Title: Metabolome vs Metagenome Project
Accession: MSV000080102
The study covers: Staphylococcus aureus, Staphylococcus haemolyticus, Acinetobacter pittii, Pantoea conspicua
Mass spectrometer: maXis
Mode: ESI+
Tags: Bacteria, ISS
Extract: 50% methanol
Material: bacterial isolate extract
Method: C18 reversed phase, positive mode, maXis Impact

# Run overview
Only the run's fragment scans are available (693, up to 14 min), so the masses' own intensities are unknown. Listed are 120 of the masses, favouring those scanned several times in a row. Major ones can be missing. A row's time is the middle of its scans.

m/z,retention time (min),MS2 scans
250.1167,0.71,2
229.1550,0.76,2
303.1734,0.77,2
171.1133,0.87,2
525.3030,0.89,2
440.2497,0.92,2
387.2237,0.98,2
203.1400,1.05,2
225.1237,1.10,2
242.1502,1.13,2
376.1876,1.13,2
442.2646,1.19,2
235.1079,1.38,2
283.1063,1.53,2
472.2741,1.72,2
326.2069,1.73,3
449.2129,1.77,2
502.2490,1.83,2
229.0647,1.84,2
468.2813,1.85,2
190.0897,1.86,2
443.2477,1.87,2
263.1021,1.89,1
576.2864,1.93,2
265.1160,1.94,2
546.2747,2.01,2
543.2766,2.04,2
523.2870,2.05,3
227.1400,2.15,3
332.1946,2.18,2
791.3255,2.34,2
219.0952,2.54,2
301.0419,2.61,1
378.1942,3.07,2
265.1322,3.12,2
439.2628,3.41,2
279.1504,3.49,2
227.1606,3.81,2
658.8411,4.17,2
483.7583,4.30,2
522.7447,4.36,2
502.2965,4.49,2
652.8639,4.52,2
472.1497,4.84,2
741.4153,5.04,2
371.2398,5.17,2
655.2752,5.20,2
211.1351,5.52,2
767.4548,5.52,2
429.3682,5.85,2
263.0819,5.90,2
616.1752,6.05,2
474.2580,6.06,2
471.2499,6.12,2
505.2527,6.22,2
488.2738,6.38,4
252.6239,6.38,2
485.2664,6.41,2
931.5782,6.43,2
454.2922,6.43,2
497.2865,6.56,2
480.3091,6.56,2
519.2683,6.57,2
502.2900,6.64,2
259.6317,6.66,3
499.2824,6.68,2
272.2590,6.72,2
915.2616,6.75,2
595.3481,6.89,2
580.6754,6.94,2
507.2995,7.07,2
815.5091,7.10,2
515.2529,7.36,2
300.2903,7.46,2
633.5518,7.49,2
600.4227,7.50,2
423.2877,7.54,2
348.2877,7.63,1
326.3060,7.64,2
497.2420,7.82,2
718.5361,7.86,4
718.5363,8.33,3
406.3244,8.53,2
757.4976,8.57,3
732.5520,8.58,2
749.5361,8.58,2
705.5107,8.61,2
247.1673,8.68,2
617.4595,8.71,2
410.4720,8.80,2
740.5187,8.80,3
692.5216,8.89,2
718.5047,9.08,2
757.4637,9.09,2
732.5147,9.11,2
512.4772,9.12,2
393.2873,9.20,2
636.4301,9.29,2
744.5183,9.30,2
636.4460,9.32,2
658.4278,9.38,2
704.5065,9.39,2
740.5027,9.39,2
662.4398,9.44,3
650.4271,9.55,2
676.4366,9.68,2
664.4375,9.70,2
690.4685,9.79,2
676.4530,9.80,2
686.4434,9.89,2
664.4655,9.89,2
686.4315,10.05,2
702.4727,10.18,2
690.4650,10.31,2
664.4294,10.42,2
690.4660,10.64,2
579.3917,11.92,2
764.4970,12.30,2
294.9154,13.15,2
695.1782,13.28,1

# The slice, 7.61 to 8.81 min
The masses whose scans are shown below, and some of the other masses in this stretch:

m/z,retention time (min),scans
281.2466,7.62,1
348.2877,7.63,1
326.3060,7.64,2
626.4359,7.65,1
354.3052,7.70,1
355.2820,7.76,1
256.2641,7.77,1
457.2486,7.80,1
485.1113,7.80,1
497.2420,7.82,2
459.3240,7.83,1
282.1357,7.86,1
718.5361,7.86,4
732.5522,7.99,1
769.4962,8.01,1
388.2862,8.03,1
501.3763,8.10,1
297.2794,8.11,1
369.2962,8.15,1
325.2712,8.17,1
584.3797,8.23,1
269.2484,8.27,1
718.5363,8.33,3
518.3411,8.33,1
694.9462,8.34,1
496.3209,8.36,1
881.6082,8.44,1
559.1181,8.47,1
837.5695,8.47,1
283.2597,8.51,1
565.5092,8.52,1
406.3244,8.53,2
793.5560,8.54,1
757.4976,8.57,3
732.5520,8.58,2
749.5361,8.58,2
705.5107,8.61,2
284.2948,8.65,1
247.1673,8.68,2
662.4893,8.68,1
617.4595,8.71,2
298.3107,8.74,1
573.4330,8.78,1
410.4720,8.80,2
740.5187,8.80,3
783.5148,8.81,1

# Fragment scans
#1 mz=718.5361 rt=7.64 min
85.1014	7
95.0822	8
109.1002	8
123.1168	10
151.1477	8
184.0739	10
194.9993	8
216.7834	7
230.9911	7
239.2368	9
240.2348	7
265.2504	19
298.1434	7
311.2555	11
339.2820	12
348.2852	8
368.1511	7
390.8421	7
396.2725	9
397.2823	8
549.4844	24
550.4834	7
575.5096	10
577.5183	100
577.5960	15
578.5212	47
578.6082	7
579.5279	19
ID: The ion is C39H77NO8P+.
Annotated peaks:
577.5183 C37H69O4+
550.4834 C34H64NO4+
549.4844 C35H65O4+
396.2725 C22H38NO5+
298.1434 C18H20NO3+
239.2368 C16H31O+
184.0739 C5H15NO4P+
151.1477 C11H19+
123.1168 C9H15+
109.1002 C8H13+
85.1014 C6H13+

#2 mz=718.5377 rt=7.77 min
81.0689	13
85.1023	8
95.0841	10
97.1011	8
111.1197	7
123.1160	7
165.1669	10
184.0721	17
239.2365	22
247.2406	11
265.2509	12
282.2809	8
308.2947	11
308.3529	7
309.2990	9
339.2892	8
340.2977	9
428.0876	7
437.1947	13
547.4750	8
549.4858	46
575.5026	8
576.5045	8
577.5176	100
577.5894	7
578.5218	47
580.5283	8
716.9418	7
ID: The ion is C39H77NO8P+. Class: Glycerophospholipids.
Annotated peaks:
577.5176 C37H69O4+
575.5026 C37H67O4+
549.4858 C35H65O4+
340.2977 C24H38N+
339.2892 C21H39O3+
308.2947 C20H38NO+
265.2509 C18H33O+
247.2406 C18H31+
239.2365 C16H31O+
184.0721 C5H15NO4P+
123.1160 C9H15+
97.1011 C7H13+
81.0689 C6H9+

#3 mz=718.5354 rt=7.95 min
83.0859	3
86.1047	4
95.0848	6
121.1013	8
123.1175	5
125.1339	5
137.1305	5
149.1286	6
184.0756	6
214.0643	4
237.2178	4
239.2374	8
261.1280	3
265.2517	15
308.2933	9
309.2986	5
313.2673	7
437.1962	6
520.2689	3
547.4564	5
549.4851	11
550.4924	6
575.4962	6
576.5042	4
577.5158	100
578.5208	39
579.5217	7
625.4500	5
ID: The ion is C39H77NO8P+. Class: Glycerophospholipids.
Annotated peaks:
577.5158 C37H69O4+
550.4924 C31H69NO4P+
549.4851 C35H65O4+
308.2933 C20H38NO+
265.2517 C18H33O+
239.2374 C16H31O+
184.0756 C12H10NO+
123.1175 C9H15+
121.1013 C9H13+
95.0848 C7H11+

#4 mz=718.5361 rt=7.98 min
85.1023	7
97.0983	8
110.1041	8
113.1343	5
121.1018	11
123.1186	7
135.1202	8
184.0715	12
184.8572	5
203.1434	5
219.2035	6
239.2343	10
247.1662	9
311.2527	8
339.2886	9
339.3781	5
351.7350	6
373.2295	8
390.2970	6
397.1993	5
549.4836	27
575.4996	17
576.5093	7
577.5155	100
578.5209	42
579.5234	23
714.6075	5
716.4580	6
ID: The ion is C39H77NO8P+. Class: Glycerophospholipids.
Annotated peaks:
577.5155 C37H69O4+
576.5093 C33H71NO4P+
575.4996 C37H67O4+
549.4836 C35H65O4+
397.1993 C17H34O8P+
339.2886 C21H39O3+
203.1434 C14H19O+
121.1018 C9H13+

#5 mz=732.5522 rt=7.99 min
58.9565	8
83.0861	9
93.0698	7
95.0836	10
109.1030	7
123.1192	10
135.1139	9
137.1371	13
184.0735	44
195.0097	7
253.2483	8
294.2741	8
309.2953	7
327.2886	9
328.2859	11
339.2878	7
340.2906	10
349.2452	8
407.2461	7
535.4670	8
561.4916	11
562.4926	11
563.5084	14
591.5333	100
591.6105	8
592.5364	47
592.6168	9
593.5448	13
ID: The ion is C40H79NO8P+. Class: Glycerophospholipids.
Annotated peaks:
591.5333 C38H71O4+
563.5084 C39H65NO+•
562.4926 C32H69NO4P+
561.4916 C39H63NO+•
339.2878 C21H39O3+
328.2859 C19H38NO3+
327.2886 C20H39O3+
184.0735 C5H15NO4P+
93.0698 C7H9+
83.0861 C6H11+

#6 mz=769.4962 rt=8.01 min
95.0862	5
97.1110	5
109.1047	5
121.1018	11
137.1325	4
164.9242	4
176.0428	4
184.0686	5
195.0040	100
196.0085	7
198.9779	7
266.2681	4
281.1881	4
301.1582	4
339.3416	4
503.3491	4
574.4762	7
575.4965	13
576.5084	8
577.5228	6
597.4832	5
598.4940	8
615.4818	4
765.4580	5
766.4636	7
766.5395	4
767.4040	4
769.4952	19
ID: Best ion formula, uncertain: C40H75NaO10P+.
Annotated peaks:
769.4952 C40H75NaO10P+ precursor
198.9779 C7H4O5P+
137.1325 C10H17+
121.1018 C9H13+
95.0862 C7H11+

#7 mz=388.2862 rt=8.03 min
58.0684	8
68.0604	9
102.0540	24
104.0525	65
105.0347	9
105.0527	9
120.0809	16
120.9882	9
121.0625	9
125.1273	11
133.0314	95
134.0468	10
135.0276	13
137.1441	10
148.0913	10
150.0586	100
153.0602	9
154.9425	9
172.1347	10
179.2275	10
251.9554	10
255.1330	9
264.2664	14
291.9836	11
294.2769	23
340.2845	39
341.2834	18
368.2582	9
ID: [M+H]+ of C21H41NO3S; probably Met-C16:0, CCCCCCCCCCCCCCCC(=O)NC(CCSC)C(=O)O or a near isomer. Class: Carboxylic acids and derivatives.
Ranked candidates for C21H41NO3S [M+H]+:
Met-C16:0, CCCCCCCCCCCCCCCC(=O)NC(CCSC)C(=O)O: 0.43
2-(octadecanoylamino)-3-sulfanylpropanoic acid, CCCCCCCCCCCCCCCCCC(=O)NC(CS)C(=O)O: 0.04
not listed: 0.53
Annotated peaks:
340.2845 C20H38NO3+
150.0586 C5H12NO2S+
133.0314 C5H9O2S+
120.0809 C8H10N+
104.0525 C4H10NS+
102.0540 C4H8NO2+

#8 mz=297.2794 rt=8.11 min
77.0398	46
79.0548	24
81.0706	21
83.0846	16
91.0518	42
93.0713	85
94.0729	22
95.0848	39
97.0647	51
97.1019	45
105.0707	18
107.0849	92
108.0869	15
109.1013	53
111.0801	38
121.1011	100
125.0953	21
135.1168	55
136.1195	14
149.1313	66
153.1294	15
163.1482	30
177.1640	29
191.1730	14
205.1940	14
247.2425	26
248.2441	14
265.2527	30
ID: C19H37O2+; most likely C19H36O2 as [M+H]+. No structure assigned.
Annotated peaks:
265.2527 C18H33O+
247.2425 C18H31+
163.1482 C12H19+
149.1313 C11H17+
135.1168 C10H15+
125.0953 C8H13O+
121.1011 C9H13+
111.0801 C7H11O+
109.1013 C8H13+
107.0849 C8H11+
105.0707 C8H9+
97.1019 C7H13+
97.0647 C6H9O+
95.0848 C7H11+
83.0846 C6H11+
81.0706 C6H9+
79.0548 C6H7+

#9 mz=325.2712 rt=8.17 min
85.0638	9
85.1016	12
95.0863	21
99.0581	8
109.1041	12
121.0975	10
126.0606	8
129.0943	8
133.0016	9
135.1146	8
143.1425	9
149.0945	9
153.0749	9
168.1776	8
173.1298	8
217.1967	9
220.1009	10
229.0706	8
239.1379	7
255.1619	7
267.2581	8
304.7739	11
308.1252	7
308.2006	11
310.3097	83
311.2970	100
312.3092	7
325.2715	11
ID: By mass alone: 95.0863 C7H11+, 85.1016 C6H13+. No formula scored well. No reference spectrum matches.

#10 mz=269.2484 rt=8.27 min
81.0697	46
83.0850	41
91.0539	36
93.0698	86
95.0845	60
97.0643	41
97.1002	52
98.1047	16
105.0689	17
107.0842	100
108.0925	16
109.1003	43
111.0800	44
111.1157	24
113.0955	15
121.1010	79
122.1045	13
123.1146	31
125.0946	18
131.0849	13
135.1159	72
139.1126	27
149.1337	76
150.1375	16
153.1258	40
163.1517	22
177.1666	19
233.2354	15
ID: The ion is C17H33O2+.
Annotated peaks:
139.1126 C9H15O+
135.1159 C10H15+
121.1010 C9H13+
113.0955 C7H13O+
111.1157 C8H15+
111.0800 C7H11O+
109.1003 C8H13+
105.0689 C8H9+
97.1002 C7H13+
97.0643 C6H9O+
95.0845 C7H11+
93.0698 C7H9+
91.0539 C7H7+
83.0850 C6H11+
81.0697 C6H9+

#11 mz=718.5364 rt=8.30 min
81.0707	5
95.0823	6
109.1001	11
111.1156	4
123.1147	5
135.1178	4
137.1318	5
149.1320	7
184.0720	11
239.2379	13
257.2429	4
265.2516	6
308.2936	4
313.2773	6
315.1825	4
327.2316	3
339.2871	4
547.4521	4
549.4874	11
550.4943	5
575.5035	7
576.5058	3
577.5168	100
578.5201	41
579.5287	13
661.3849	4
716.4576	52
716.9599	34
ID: The ion is C39H77NO8P+. Class: Glycerophospholipids.
Annotated peaks:
577.5168 C37H69O4+
575.5035 C37H67O4+
549.4874 C35H65O4+
308.2936 C20H38NO+
265.2516 C18H33O+
239.2379 C16H31O+
184.0720 C5H15NO4P+
149.1320 C11H17+
137.1318 C10H17+
109.1001 C8H13+
81.0707 C6H9+

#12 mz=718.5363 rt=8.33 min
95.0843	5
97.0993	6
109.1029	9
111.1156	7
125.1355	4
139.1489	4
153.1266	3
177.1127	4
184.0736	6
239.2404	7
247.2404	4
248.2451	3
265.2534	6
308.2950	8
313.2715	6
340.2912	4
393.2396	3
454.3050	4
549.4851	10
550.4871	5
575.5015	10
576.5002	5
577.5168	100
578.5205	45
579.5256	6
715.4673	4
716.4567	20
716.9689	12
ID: The ion is C39H77NO8P+. Class: Glycerophospholipids.
Annotated peaks:
577.5168 C37H69O4+
576.5002 C36H66NO4+
575.5015 C37H67O4+
549.4851 C35H65O4+
313.2715 C19H37O3+
308.2950 C20H38NO+
265.2534 C18H33O+
184.0736 C5H15NO4P+

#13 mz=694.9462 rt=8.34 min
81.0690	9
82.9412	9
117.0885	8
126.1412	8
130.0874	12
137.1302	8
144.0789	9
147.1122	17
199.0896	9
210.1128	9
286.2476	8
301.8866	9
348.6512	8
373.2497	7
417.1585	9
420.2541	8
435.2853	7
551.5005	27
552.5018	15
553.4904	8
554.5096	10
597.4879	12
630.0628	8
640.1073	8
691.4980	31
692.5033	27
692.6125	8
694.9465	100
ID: By mass alone: 147.1122 C6H15N2O2+, 81.0690 C6H9+. No formula scored well. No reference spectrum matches.

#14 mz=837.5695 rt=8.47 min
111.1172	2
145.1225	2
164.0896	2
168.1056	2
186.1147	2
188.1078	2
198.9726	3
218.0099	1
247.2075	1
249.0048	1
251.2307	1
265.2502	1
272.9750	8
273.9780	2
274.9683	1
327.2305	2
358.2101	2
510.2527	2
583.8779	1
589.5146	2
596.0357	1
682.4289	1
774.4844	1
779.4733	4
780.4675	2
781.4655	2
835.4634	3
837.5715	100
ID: By mass alone: 145.1225 C8H17O2+, 111.1172 C8H15+. No formula scored well. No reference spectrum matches.

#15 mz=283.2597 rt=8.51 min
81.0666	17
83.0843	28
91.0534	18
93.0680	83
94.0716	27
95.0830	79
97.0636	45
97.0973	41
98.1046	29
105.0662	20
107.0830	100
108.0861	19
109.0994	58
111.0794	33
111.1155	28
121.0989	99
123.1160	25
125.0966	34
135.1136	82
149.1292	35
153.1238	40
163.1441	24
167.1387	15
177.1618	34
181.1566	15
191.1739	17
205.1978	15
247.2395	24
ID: No formula scored well. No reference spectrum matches.

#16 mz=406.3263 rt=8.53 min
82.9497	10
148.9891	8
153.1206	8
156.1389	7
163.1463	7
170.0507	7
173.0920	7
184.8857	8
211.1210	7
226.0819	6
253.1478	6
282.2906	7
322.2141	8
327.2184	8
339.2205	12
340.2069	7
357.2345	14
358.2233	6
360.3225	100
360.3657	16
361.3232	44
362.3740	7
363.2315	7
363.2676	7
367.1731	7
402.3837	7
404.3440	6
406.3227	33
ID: Best ion formula, uncertain: C23H45NNaO3+. This ion alone may not settle the call.
Annotated peaks:
360.3225 C22H43NNaO+
156.1389 C9H18NO+

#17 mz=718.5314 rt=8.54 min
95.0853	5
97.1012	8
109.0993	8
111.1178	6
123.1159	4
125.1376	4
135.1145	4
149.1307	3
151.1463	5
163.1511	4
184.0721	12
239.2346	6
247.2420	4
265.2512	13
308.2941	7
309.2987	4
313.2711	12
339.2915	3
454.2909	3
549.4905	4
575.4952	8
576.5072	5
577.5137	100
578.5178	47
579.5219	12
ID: Best ion formula, uncertain: C35H76NO13+. This spectrum alone may not be enough to confirm it.

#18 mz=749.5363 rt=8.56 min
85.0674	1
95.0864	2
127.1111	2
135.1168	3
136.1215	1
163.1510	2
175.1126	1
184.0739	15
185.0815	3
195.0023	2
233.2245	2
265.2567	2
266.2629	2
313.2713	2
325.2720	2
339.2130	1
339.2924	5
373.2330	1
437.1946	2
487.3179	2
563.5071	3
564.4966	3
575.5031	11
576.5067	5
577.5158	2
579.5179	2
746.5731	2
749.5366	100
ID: By mass alone: 135.1168 C10H15+, 95.0864 C7H11+. No formula scored well. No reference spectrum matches.

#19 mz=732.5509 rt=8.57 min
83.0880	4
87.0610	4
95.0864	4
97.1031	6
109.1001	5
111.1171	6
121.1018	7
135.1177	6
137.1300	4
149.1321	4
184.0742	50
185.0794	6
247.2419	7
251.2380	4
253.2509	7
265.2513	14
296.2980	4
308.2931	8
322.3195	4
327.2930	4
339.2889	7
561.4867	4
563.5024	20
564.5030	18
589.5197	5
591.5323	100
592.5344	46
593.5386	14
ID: The ion is C40H79NO8P+. Class: Glycerophospholipids.
Annotated peaks:
591.5323 C38H71O4+
589.5197 C38H69O4+
563.5024 C36H67O4+
561.4867 C36H65O4+
339.2889 C21H39O3+
308.2931 C20H38NO+
265.2513 C18H33O+
253.2509 C17H33O+
247.2419 C18H31+
184.0742 C5H15NO4P+
149.1321 C11H17+
121.1018 C9H13+
111.1171 C8H15+
109.1001 C8H13+

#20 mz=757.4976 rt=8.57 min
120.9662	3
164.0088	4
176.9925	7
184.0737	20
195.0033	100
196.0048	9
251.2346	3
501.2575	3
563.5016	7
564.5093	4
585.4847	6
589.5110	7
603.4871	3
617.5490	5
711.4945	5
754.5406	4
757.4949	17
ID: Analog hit: PG 32:0 | [M+Na]+ | delta +12.0000 | +C. That gives C39H75O10P ([M+Na]+). The formula is firmer than the structure.
Annotated peaks:
757.4949 C39H75NaO10P+ precursor
251.2346 C15H32NaO+
195.0033 C3H9NaO6P+
176.9925 C3H7NaO5P+

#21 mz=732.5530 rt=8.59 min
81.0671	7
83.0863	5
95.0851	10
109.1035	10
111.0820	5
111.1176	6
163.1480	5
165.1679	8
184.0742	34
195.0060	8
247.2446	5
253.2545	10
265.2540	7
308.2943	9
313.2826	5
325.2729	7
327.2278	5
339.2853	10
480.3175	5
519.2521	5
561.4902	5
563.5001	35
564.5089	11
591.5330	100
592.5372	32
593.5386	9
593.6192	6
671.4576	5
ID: The ion is C40H79NO8P+. Class: Glycerophospholipids.
Annotated peaks:
591.5330 C38H71O4+
564.5089 C32H71NO4P+
563.5001 C36H67O4+
327.2278 C15H36O5P+
325.2729 C20H37O3+
308.2943 C20H38NO+
195.0060 C5H8O6P+
184.0742 C5H15NO4P+
163.1480 C12H19+
111.1176 C8H15+
95.0851 C7H11+
83.0863 C6H11+

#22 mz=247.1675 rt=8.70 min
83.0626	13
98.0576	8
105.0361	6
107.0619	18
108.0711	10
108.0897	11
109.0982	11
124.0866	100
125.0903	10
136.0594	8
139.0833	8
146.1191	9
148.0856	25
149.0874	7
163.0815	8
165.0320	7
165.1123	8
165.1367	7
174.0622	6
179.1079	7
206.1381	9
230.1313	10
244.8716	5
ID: Best ion formula, uncertain: C12H19N6+. A better scan would help confirm this.
Annotated peaks:
165.1123 C8H13N4+
124.0866 C6H10N3+

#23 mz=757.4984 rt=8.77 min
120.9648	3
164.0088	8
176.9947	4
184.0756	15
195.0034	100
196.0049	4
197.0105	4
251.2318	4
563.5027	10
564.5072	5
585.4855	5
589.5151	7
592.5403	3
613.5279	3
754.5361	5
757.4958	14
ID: C39H75NaO10P+; most likely C39H75O10P as [M+Na]+. No structure assigned.
Annotated peaks:
757.4958 C39H75NaO10P+ precursor
195.0034 C3H9NaO6P+

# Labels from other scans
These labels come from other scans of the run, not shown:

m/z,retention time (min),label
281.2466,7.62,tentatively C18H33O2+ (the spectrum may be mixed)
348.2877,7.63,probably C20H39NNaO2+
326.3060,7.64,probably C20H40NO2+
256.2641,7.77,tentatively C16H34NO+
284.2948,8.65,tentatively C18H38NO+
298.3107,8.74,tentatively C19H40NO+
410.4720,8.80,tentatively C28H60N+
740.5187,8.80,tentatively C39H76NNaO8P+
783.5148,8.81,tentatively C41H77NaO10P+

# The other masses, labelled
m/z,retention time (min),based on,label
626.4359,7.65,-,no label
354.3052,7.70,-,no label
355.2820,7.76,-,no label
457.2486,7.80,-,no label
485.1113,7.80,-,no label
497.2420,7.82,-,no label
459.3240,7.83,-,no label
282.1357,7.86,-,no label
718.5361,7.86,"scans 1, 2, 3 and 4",C39H77NO8P+
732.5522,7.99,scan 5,C40H79NO8P+
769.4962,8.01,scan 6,tentatively C40H75NaO10P+
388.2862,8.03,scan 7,"likely Met-C16:0 or an isomer, C21H41NO3S [M+H]+"
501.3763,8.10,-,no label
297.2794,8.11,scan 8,probably C19H36O2 [M+H]+
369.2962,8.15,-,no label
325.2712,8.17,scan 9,no label
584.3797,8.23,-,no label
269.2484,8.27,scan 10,C17H33O2+
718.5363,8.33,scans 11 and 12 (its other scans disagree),C39H77NO8P+
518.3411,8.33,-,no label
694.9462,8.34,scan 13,no label
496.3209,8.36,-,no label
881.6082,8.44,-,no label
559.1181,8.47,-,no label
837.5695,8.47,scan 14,no label
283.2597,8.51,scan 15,no label
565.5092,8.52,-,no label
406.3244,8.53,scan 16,tentatively C23H45NNaO3+
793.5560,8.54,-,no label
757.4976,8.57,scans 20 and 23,probably C39H75O10P [M+Na]+
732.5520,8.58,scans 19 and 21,C40H79NO8P+
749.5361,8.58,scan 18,no label
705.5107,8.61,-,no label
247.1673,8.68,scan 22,tentatively C12H19N6+
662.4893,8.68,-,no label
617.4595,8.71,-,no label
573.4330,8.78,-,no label